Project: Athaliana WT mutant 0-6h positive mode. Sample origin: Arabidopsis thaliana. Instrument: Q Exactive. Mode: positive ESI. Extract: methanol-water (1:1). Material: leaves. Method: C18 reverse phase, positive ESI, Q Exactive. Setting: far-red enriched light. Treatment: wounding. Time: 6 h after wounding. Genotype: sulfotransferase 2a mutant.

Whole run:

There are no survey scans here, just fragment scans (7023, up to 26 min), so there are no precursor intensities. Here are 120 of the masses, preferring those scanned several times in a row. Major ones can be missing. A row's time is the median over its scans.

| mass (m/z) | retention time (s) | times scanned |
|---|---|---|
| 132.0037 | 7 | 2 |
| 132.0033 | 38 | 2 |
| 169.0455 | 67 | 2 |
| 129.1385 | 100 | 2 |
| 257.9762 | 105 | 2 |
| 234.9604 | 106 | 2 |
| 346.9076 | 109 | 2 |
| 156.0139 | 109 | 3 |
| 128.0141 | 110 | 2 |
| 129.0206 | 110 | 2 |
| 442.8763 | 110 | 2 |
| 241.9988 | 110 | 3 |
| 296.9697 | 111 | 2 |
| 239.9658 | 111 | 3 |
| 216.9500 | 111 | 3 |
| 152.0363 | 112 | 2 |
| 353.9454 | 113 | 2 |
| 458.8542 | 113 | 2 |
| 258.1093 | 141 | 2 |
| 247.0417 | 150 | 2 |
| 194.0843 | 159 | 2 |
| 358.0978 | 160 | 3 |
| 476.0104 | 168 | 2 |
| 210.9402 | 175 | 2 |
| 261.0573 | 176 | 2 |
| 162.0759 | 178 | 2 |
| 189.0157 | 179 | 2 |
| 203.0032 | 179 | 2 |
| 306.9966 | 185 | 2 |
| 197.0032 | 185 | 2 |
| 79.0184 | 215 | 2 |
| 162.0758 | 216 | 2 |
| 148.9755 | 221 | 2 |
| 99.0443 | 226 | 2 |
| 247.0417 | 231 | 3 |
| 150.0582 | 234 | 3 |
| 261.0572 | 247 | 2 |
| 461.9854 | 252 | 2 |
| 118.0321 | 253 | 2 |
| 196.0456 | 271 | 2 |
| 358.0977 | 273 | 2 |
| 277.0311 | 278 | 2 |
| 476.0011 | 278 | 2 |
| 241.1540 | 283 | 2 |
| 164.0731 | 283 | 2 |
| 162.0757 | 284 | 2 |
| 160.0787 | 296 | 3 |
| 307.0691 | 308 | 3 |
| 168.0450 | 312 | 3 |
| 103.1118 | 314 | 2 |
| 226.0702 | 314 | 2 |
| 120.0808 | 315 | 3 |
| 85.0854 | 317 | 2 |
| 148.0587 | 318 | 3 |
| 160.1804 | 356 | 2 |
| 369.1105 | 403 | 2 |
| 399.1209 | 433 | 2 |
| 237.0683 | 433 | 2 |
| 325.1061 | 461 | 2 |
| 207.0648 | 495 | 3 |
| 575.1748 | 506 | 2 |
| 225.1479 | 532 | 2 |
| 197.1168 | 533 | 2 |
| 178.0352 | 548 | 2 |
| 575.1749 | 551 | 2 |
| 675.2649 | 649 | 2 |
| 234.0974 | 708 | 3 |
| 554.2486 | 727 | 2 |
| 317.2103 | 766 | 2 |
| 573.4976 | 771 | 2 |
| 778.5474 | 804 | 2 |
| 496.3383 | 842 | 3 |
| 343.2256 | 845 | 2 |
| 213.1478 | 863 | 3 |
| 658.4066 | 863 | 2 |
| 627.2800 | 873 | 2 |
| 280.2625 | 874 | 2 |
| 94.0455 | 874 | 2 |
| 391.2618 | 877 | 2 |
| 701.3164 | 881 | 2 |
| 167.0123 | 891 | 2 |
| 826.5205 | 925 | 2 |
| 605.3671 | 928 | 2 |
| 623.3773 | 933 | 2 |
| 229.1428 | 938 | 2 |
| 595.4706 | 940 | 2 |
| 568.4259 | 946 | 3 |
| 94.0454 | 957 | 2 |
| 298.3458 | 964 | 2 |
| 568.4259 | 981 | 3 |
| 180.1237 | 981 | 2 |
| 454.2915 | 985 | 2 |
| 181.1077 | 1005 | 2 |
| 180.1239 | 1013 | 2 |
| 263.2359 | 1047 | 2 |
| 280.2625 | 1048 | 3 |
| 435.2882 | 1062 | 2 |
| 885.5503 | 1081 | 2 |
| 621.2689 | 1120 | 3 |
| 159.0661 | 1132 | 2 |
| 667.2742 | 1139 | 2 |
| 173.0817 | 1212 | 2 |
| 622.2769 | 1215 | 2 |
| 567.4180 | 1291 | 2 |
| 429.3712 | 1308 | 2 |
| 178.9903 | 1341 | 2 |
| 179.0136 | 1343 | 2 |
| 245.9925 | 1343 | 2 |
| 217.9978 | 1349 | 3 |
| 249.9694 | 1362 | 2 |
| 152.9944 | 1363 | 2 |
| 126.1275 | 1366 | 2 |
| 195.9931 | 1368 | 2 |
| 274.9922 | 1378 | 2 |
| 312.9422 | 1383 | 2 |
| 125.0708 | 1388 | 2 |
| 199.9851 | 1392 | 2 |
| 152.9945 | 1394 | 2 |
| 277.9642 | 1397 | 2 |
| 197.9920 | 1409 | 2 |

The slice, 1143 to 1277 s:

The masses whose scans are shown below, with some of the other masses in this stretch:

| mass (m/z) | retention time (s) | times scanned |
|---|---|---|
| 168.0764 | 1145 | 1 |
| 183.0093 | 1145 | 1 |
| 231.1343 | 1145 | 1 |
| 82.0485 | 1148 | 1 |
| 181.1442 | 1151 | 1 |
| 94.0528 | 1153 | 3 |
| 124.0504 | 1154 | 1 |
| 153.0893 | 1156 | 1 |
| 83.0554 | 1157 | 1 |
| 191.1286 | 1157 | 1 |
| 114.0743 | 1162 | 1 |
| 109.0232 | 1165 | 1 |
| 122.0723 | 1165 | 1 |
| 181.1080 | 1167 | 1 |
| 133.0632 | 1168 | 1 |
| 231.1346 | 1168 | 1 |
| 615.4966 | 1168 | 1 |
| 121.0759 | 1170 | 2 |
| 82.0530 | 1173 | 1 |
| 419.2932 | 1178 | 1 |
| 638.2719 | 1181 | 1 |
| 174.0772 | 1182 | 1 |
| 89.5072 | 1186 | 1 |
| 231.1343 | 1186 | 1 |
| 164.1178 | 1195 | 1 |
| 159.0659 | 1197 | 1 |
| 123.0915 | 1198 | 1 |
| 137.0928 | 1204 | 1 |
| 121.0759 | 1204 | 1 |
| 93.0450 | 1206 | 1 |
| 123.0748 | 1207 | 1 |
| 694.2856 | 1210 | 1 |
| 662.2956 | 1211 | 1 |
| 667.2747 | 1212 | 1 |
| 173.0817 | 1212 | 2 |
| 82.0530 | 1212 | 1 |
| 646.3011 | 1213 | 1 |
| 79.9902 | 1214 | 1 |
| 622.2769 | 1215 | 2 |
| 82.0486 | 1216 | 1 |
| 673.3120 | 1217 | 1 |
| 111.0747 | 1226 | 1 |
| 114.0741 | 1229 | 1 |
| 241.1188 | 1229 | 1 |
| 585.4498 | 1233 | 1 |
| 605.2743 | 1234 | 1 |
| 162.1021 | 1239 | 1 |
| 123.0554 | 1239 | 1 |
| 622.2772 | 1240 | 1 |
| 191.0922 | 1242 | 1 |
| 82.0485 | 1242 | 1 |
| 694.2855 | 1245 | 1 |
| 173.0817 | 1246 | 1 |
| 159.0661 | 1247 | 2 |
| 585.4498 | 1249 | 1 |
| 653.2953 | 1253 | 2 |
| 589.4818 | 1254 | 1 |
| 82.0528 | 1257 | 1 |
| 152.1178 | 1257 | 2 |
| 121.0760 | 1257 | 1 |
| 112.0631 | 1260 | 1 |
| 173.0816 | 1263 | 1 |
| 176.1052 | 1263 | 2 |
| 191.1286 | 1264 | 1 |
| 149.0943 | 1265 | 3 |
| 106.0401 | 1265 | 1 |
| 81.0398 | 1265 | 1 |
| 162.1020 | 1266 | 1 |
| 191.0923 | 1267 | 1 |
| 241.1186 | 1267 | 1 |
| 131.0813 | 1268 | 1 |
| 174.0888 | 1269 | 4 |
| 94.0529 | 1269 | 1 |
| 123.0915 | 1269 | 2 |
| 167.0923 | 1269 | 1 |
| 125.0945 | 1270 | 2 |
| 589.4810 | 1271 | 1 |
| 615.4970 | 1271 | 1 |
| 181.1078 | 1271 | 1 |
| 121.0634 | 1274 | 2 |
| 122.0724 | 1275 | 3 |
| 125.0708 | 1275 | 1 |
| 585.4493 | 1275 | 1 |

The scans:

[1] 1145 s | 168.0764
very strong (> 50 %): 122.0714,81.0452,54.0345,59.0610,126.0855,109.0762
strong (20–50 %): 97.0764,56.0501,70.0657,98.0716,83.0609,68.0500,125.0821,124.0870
C7H10N3O2+; most likely C7H9N3O2 as [M+H]+. No structure assigned.
Possible structures for C7H9N3O2 [M+H]+ (probability):
  2-(4-amino-2-methylpyrimidin-5-yl)acetic acid, Cc1ncc(CC(=O)O)c(N)n1 (17%)
  Spinacine, O=C(O)C1Cc2[nH]cnc2CN1 (5%)
  other (78%)
Assigned peaks:
  54.0345 = C3H4N+ (C4H6N2O2 lost)
  56.0501 = C3H6N+ (C4H4N2O2 lost)
  59.0610 = C2H7N2+ (C5H3NO2 lost)
  68.0500 = C4H6N+ (C3H4N2O2 lost)
  70.0657 = C4H8N+ (C3H2N2O2 lost)
  81.0452 = C4H5N2+ (C3H5NO2 lost)
  83.0609 = C4H7N2+ (C3H3NO2 lost)
  97.0764 = C5H9N2+ (C2HNO2 lost)
  98.0716 = C4H8N3+ (C3H2O2 lost)
  109.0762 = C6H9N2+ (CHNO2 lost)
  122.0714 = C6H8N3+ (CH2O2 lost)
  124.0870 = C6H10N3+ (CO2 lost)

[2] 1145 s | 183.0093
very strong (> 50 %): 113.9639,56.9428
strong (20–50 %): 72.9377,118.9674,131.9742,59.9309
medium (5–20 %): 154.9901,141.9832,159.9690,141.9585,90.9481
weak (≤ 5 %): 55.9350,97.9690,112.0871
Likely inorganic or metal-containing ion.

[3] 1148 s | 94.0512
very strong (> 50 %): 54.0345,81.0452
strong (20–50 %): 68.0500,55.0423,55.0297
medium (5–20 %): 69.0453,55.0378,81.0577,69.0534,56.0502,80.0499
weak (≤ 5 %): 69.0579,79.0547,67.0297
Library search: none. Formula: undetermined. Fragments with one fitting formula: 81.0452 C4H5N2+, 80.0499 C5H6N+, 56.0502 C3H6N+, 55.0297 C2H3N2+.

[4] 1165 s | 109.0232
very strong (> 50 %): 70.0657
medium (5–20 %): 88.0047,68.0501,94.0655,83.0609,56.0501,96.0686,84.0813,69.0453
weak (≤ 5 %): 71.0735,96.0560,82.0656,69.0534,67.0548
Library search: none. Formula: undetermined.

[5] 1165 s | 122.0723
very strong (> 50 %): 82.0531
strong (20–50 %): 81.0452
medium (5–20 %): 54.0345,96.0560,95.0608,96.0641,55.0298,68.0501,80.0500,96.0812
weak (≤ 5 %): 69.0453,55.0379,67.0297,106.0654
C6H8N3+; most likely C6H7N3 as [M+H]+. No structure assigned.
Assigned peaks:
  54.0345 = C3H4N+ (C3H4N2 lost)
  55.0298 = C2H3N2+ (C4H5N lost)
  68.0501 = C4H6N+ (C2H2N2 lost)
  80.0500 = C5H6N+ (CH2N2 lost)
  81.0452 = C4H5N2+ (C2H3N lost)
  95.0608 = C5H7N2+ (HCN lost)
  96.0560 = C4H6N3+ (C2H2 lost)

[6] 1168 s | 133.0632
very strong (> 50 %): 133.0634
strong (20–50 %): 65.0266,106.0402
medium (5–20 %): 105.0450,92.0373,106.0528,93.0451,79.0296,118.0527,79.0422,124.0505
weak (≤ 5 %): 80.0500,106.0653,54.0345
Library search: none. Formula: undetermined. Losses from the precursor: HCN to 106.0528. Fragments with one fitting formula: 106.0402 C5H4N3+, 105.0450 C6H5N2+, 93.0451 C5H5N2+, 80.0500 C5H6N+, 79.0296 C4H3N2+, 54.0345 C3H4N+.

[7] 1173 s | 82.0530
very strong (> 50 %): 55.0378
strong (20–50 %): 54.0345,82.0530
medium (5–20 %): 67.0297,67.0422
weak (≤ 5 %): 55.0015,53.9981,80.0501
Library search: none. Formula: undetermined. Fragments with one fitting formula: 67.0297 C3H3N2+, 54.0345 C3H4N+.

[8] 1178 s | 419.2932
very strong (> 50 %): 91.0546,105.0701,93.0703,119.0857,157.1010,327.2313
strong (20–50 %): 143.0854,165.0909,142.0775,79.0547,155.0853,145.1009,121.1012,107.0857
Level 4: C29H39O2+.
Assigned peaks:
  79.0547 = C6H7+
  91.0546 = C7H7+
  93.0703 = C7H9+
  105.0701 = C8H9+
  107.0857 = C8H11+
  119.0857 = C9H11+
  121.1012 = C9H13+
  142.0775 = C11H10+•
  143.0854 = C11H11+
  145.1009 = C11H13+
  155.0853 = C12H11+
  157.1010 = C12H13+
  165.0909 = C10H13O2+
  327.2313 = C22H31O2+ (C7H8 lost)

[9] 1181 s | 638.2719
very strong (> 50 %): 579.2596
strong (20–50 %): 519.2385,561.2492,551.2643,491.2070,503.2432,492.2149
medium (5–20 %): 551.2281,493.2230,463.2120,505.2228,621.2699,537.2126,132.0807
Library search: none. Formula: undetermined. Losses from the precursor: C6H10O4 to 492.2149. Fragments with one fitting formula: 132.0807 C9H10N+.

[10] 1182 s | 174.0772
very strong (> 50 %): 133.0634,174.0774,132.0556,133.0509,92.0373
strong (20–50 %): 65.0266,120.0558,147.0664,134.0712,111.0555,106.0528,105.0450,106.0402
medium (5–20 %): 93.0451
Composition C8H8N5+; not identified further.
Assigned peaks:
  65.0266 = C4H3N+•
  92.0373 = C5H4N2+•
  93.0451 = C5H5N2+ (C3H3N3 lost)
  105.0450 = C6H5N2+ (C2H3N3 lost)
  106.0402 = C5H4N3+ (C3H4N2 lost)
  106.0528 = C6H6N2+•
  120.0558 = C6H6N3+ (C2H2N2 lost)
  132.0556 = C7H6N3+ (CH2N2 lost)
  133.0509 = C6H5N4+ (C2H3N lost)
  133.0634 = C7H7N3+•
  134.0712 = C7H8N3+ (CN2 lost)
  147.0664 = C7H7N4+ (HCN lost)
  174.0774 = C8H8N5+ precursor

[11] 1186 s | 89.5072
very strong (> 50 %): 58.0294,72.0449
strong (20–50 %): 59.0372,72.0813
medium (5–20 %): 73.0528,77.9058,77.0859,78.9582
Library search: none. Formula: undetermined.

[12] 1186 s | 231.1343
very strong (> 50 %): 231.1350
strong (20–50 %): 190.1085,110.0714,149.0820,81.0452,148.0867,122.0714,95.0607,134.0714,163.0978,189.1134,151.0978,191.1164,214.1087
Composition C11H15N6+; not identified further. Another ion of the same compound would help confirm this.
Assigned peaks:
  81.0452 = C4H5N2+ (C7H10N4 lost)
  95.0607 = C5H7N2+ (C6H8N4 lost)
  110.0714 = C5H8N3+ (C6H7N3 lost)
  122.0714 = C6H8N3+ (C5H7N3 lost)
  134.0714 = C7H8N3+ (C4H7N3 lost)
  148.0867 = C8H10N3+ (C3H5N3 lost)
  149.0820 = C7H9N4+ (C4H6N2 lost)
  151.0978 = C7H11N4+ (C4H4N2 lost)
  163.0978 = C8H11N4+ (C3H4N2 lost)
  189.1134 = C10H13N4+ (CH2N2 lost)
  190.1085 = C9H12N5+ (C2H3N lost)
  191.1164 = C9H13N5+•
  214.1087 = C11H12N5+ (NH3 lost)
  231.1350 = C11H15N6+ precursor

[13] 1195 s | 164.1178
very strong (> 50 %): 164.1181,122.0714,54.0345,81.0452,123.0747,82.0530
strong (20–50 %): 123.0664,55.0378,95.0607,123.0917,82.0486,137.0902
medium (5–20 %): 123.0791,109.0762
Composition C9H14N3+; not identified further.
Assigned peaks:
  54.0345 = C3H4N+ (C6H10N2 lost)
  81.0452 = C4H5N2+ (C5H9N lost)
  95.0607 = C5H7N2+ (C4H7N lost)
  109.0762 = C6H9N2+ (C3H5N lost)
  122.0714 = C6H8N3+ (C3H6 lost)
  123.0791 = C6H9N3+•
  123.0917 = C7H11N2+ (C2H3N lost)
  164.1181 = C9H14N3+ precursor

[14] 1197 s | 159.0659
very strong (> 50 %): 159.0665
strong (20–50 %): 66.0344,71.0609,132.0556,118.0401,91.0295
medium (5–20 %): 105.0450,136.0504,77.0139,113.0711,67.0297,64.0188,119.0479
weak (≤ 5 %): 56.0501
Composition C8H7N4+; not identified further.
Assigned peaks:
  64.0188 = C4H2N+ (C4H5N3 lost)
  66.0344 = C4H4N+ (C4H3N3 lost)
  67.0297 = C3H3N2+ (C5H4N2 lost)
  77.0139 = C4HN2+ (C4H6N2 lost)
  91.0295 = C5H3N2+ (C3H4N2 lost)
  105.0450 = C6H5N2+ (C2H2N2 lost)
  118.0401 = C6H4N3+ (C2H3N lost)
  119.0479 = C6H5N3+•
  132.0556 = C7H6N3+ (HCN lost)
  159.0665 = C8H7N4+ precursor

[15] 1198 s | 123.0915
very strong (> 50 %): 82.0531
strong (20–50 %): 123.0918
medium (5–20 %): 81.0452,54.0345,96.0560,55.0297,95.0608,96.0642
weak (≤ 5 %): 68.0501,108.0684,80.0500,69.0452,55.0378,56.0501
Composition C7H11N2+; not identified further. May be an in-source fragment.
Assigned peaks:
  54.0345 = C3H4N+ (C4H7N lost)
  55.0297 = C2H3N2+ (C5H8 lost)
  68.0501 = C4H6N+ (C3H5N lost)
  81.0452 = C4H5N2+ (C3H6 lost)
  95.0608 = C5H7N2+ (C2H4 lost)
  123.0918 = C7H11N2+ precursor

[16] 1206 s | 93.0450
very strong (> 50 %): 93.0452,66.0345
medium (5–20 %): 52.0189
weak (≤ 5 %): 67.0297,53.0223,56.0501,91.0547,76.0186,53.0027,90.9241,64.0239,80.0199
Composition C5H5N2+; not identified further.
Assigned peaks:
  52.0189 = C3H2N+ (C2H3N lost)
  66.0345 = C4H4N+ (HCN lost)
  67.0297 = C3H3N2+ (C2H2 lost)
  93.0452 = C5H5N2+ precursor

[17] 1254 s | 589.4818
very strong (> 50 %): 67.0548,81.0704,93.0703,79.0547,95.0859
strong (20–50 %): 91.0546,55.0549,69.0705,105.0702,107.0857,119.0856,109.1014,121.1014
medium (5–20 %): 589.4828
Ion formula probably C37H65O5+.
Assigned peaks:
  55.0549 = C4H7+
  67.0548 = C5H7+
  69.0705 = C5H9+
  79.0547 = C6H7+
  81.0704 = C6H9+
  91.0546 = C7H7+
  93.0703 = C7H9+
  95.0859 = C7H11+
  105.0702 = C8H9+
  107.0857 = C8H11+
  109.1014 = C8H13+
  119.0856 = C9H11+
  121.1014 = C9H13+
  589.4828 = C37H65O5+ precursor

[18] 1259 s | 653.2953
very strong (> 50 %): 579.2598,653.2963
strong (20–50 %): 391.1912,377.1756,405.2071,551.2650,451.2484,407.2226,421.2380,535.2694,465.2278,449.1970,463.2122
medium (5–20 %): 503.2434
C37H41N4O7+; most likely C37H40N4O7 as [M+H]+. No structure assigned. Class: Tetrapyrroles and derivatives.
Possible structures for C37H40N4O7 [M+H]+ (probability):
  CCC1=C(C)C2=NC1=CC1=NC3=C(C4=NC(=CC5=NC(=C2)C(CC)=C5C)C(C)C4CCC(=O)OC)C(OC)(C(=O)OC)OC(=O)C3=C1C (in silico) (6%)
  C=Cc1c2[nH]c(c1C)C=C1N=C(C(=C(O)C(=O)OC)C3=NC(=CC4=NC(=C2)C(C)=C4CC)C(C)=C3C(=O)OC)C(CCC(=O)OC)C1C (4%)
  other (90%)
Assigned peaks:
  551.2650 = C33H35N4O4+ (C4H6O3 lost)
  579.2598 = C34H35N4O5+ (C3H6O2 lost)
  653.2963 = C37H41N4O7+ precursor

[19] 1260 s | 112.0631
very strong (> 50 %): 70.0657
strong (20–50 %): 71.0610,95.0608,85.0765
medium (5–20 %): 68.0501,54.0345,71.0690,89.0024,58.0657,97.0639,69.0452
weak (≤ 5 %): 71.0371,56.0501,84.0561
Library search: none. Formula: undetermined. Fragments with one fitting formula: 95.0608 C5H7N2+, 71.0610 C3H7N2+, 70.0657 C4H8N+, 69.0452 C3H5N2+, 68.0501 C4H6N+, 58.0657 C3H8N+, 54.0345 C3H4N+.

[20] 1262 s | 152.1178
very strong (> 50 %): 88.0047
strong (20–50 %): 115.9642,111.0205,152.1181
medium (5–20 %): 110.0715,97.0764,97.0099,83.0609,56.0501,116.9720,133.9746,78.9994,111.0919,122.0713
Ion formula probably C8H14N3+. Much of the strong signal is not assigned to this ion.

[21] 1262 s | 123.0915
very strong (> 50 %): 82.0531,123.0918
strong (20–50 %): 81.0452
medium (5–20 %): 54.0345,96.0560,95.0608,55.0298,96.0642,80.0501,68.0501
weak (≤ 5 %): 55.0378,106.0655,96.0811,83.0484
C7H11N2+; most likely C7H10N2 as [M+H]+. No structure assigned.
Possible structures for C7H10N2 [M+H]+ (probability):
  N-prop-2-enyl-1H-pyrrol-2-amine, C=CCNc1ccc[nH]1 (13%)
  N-prop-2-enyl-1H-pyrrol-3-amine, C=CCNc1cc[nH]c1 (11%)
  N-prop-2-enylpyrrol-1-amine, C=CCNn1cccc1 (4%)
  other (72%)
Assigned peaks:
  54.0345 = C3H4N+ (C4H7N lost)
  55.0298 = C2H3N2+ (C5H8 lost)
  68.0501 = C4H6N+ (C3H5N lost)
  80.0501 = C5H6N+ (C2H5N lost)
  81.0452 = C4H5N2+ (C3H6 lost)
  95.0608 = C5H7N2+ (C2H4 lost)
  123.0918 = C7H11N2+ precursor

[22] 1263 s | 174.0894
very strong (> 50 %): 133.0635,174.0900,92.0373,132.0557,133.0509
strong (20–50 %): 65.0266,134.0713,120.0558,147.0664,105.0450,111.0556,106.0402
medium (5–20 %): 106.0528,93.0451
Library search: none. Formula: undetermined. Fragments with one fitting formula: 134.0713 C7H8N3+, 132.0557 C7H6N3+, 120.0558 C6H6N3+, 111.0556 C5H7N2O+, 106.0402 C5H4N3+, 105.0450 C6H5N2+.

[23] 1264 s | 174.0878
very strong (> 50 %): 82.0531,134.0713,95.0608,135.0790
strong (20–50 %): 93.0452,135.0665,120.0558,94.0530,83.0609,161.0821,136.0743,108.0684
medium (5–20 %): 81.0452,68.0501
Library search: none. Formula: undetermined. Losses from the precursor: 3 H2O to 120.0558. Fragments with one fitting formula: 95.0608 C5H7N2+, 83.0609 C4H7N2+, 81.0452 C4H5N2+, 68.0501 C4H6N+.

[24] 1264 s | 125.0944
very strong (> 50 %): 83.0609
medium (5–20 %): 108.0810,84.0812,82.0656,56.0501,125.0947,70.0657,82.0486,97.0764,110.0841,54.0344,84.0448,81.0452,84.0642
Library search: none. Formula: undetermined. Fragments with one fitting formula: 97.0764 C5H9N2+, 84.0812 C5H10N+, 83.0609 C4H7N2+, 82.0656 C5H8N+, 81.0452 C4H5N2+, 70.0657 C4H8N+, 56.0501 C3H6N+, 54.0344 C3H4N+.

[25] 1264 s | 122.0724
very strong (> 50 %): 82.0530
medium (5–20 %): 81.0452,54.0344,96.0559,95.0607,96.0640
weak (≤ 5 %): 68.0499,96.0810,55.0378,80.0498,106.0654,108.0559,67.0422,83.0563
C6H8N3+; most likely C6H7N3 as [M+H]+. No structure assigned.
Assigned peaks:
  54.0344 = C3H4N+ (C3H4N2 lost)
  68.0499 = C4H6N+ (C2H2N2 lost)
  81.0452 = C4H5N2+ (C2H3N lost)
  95.0607 = C5H7N2+ (HCN lost)
  96.0559 = C4H6N3+ (C2H2 lost)

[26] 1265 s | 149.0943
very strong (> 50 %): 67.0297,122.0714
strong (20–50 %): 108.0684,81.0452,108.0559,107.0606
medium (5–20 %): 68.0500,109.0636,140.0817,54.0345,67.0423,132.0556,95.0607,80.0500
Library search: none. Formula: undetermined. Fragments with one fitting formula: 122.0714 C6H8N3+, 108.0559 C5H6N3+, 107.0606 C6H7N2+, 95.0607 C5H7N2+, 81.0452 C4H5N2+, 80.0500 C5H6N+.

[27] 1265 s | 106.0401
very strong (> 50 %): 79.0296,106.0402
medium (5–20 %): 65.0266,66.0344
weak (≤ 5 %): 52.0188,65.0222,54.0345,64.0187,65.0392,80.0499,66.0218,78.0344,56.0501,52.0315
Ion formula probably C5H4N3+.
Assigned peaks:
  52.0188 = C3H2N+ (C2H2N2 lost)
  65.0266 = C4H3N+•
  66.0344 = C4H4N+ (CN2 lost)
  79.0296 = C4H3N2+ (HCN lost)
  106.0402 = C5H4N3+ precursor

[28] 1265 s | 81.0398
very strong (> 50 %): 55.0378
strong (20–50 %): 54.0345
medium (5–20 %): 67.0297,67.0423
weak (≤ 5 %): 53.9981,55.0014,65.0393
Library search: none. Formula: undetermined.

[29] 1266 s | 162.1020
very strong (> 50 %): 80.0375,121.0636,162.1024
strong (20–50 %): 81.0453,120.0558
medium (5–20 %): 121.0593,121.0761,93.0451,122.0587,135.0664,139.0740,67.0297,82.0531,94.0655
Composition C9H12N3+; not identified further.
Assigned peaks:
  67.0297 = C3H3N2+ (C6H9N lost)
  80.0375 = C4H4N2+•
  81.0453 = C4H5N2+ (C5H7N lost)
  93.0451 = C5H5N2+ (C4H7N lost)
  94.0655 = C6H8N+ (C3H4N2 lost)
  120.0558 = C6H6N3+ (C3H6 lost)
  121.0636 = C6H7N3+•
  121.0761 = C7H9N2+ (C2H3N lost)
  162.1024 = C9H12N3+ precursor

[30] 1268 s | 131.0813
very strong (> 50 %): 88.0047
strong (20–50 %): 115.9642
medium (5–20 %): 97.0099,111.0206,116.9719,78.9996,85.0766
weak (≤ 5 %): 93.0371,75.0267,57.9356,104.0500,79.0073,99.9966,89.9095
Ion formula probably C5H11N2O2+. Another ion of the same compound would help confirm this. Much of the strong signal is not assigned to this ion.

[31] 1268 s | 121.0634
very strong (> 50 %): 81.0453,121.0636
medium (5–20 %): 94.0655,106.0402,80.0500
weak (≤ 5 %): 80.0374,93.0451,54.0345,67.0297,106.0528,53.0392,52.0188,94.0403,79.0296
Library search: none. Formula: undetermined. Fragments with one fitting formula: 106.0402 C5H4N3+, 81.0453 C4H5N2+, 80.0500 C5H6N+.

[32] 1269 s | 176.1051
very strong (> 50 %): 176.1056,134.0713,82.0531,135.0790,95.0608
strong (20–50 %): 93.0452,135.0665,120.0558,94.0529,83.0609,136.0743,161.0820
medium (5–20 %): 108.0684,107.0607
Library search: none. Formula: undetermined. Fragments with one fitting formula: 134.0713 C7H8N3+, 120.0558 C6H6N3+, 107.0607 C6H7N2+, 83.0609 C4H7N2+.

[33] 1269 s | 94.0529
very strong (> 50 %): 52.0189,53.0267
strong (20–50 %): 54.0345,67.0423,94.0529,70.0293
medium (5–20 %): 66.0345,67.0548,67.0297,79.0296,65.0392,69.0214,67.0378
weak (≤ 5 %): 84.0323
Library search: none. Formula: undetermined. Losses from the precursor: HCN to 67.0423. Fragments with one fitting formula: 79.0296 C4H3N2+, 67.0297 C3H3N2+, 66.0345 C4H4N+, 65.0392 C5H5+, 54.0345 C3H4N+, 52.0189 C3H2N+.

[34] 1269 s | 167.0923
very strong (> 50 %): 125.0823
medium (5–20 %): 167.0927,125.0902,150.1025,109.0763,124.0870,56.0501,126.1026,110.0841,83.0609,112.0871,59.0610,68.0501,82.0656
C7H11N4O+; most likely C7H10N4O as [M+H]+. No structure assigned.
Possible structures for C7H10N4O [M+H]+ (probability):
  CC(=O)Nc1nc(C)nc(C)n1 (in silico) (9%)
  CC(=O)Nc1nnc(C)c(C)n1 (in silico) (5%)
  N-(4-amino-2-methylpyrimidin-5-yl)acetamide, CC(=O)Nc1cnc(C)nc1N (4%)
  other (82%)
Assigned peaks:
  56.0501 = C3H6N+ (C4H5N3O lost)
  59.0610 = C2H7N2+ (C5H4N2O lost)
  68.0501 = C4H6N+ (C3H5N3O lost)
  82.0656 = C5H8N+ (C2H3N3O lost)
  83.0609 = C4H7N2+ (C3H4N2O lost)
  109.0763 = C6H9N2+ (CH2N2O lost)
  112.0871 = C5H10N3+ (C2HNO lost)
  124.0870 = C6H10N3+ (HNCO lost)
  125.0823 = C5H9N4+ (C2H2O lost)
  167.0927 = C7H11N4O+ precursor

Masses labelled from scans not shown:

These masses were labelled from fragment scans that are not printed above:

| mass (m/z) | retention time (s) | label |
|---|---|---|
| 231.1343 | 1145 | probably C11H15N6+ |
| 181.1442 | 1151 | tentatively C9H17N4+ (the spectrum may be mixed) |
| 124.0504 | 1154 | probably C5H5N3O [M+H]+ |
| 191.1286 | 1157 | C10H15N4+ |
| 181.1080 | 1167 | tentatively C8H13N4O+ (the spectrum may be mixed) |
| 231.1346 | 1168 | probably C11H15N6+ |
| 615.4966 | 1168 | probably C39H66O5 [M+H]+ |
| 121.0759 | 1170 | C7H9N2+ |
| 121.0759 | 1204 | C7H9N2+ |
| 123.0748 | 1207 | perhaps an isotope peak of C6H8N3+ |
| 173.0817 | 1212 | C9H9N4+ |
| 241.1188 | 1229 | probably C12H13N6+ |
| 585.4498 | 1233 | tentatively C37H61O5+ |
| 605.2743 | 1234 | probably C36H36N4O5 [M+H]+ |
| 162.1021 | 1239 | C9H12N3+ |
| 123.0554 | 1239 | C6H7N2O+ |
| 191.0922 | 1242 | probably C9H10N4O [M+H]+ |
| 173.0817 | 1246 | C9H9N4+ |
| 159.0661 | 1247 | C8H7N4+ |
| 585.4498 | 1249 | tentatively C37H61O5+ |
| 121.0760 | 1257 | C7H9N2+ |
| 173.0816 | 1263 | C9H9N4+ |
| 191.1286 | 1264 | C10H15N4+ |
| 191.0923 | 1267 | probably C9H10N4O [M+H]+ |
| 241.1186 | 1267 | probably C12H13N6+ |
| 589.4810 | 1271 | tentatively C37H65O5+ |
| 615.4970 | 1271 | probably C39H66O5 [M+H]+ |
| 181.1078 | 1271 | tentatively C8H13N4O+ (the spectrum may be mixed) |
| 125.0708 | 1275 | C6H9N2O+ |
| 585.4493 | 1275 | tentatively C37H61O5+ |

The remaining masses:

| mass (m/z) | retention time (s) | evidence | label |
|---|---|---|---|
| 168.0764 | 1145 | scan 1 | probably C7H9N3O2 [M+H]+ |
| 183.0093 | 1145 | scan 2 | probably an inorganic or metal-containing ion |
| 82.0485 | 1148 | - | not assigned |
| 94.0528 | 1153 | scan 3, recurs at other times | not assigned (perhaps background, or a peak's tail) |
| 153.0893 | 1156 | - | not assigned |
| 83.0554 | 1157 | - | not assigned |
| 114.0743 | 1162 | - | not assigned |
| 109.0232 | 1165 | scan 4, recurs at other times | not assigned (perhaps background, or a peak's tail) |
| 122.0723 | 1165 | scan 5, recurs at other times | probably C6H7N3 [M+H]+ (perhaps background, or a peak's tail) |
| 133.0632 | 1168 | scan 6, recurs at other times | not assigned (perhaps background, or a peak's tail) |
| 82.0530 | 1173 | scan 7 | not assigned |
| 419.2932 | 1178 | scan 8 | C29H39O2+ |
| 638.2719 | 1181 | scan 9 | not assigned |
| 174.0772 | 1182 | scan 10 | C8H8N5+ |
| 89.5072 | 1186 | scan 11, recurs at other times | not assigned (perhaps background, or a peak's tail) |
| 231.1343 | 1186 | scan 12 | probably C11H15N6+ |
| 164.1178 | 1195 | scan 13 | C9H14N3+ |
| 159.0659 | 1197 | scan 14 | C8H7N4+ |
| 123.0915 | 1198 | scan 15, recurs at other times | C7H11N2+ (perhaps background, or a peak's tail) |
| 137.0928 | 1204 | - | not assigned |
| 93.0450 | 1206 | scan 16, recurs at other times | C5H5N2+ (perhaps background, or a peak's tail) |
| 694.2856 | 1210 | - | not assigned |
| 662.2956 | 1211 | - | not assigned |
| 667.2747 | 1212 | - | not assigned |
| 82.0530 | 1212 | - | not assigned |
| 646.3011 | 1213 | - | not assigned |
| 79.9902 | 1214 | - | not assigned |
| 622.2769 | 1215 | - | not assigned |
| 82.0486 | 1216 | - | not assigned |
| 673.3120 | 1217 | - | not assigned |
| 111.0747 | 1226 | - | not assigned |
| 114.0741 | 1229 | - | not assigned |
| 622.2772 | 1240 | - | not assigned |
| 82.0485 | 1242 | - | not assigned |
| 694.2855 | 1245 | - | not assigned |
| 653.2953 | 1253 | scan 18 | probably C37H40N4O7 [M+H]+ |
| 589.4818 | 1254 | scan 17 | tentatively C37H65O5+ |
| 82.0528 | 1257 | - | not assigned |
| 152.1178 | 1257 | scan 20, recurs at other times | tentatively C8H14N3+ (the spectrum may be mixed) (perhaps background, or a peak's tail) |
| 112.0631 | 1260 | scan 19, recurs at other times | not assigned (perhaps background, or a peak's tail) |
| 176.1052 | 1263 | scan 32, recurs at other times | not assigned (perhaps background, or a peak's tail) |
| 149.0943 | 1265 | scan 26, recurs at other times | not assigned (perhaps background, or a peak's tail) |
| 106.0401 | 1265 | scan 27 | tentatively C5H4N3+ |
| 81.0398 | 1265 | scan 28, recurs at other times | not assigned (perhaps background, or a peak's tail) |
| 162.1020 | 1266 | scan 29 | C9H12N3+ |
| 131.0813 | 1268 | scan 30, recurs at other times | tentatively C5H11N2O2+ (the spectrum may be mixed) (perhaps background, or a peak's tail) |
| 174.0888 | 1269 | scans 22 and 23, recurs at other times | not assigned (perhaps background, or a peak's tail) |
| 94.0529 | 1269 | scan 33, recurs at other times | not assigned (perhaps background, or a peak's tail) |
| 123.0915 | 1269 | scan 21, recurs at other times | probably C7H10N2 [M+H]+ (perhaps background, or a peak's tail) |
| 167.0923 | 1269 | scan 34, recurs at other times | probably C7H10N4O [M+H]+ (perhaps background, or a peak's tail) |
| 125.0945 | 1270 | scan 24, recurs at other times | not assigned (perhaps background, or a peak's tail) |
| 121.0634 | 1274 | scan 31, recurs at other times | not assigned (perhaps background, or a peak's tail) |
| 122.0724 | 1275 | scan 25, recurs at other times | probably C6H7N3 [M+H]+ (perhaps background, or a peak's tail) |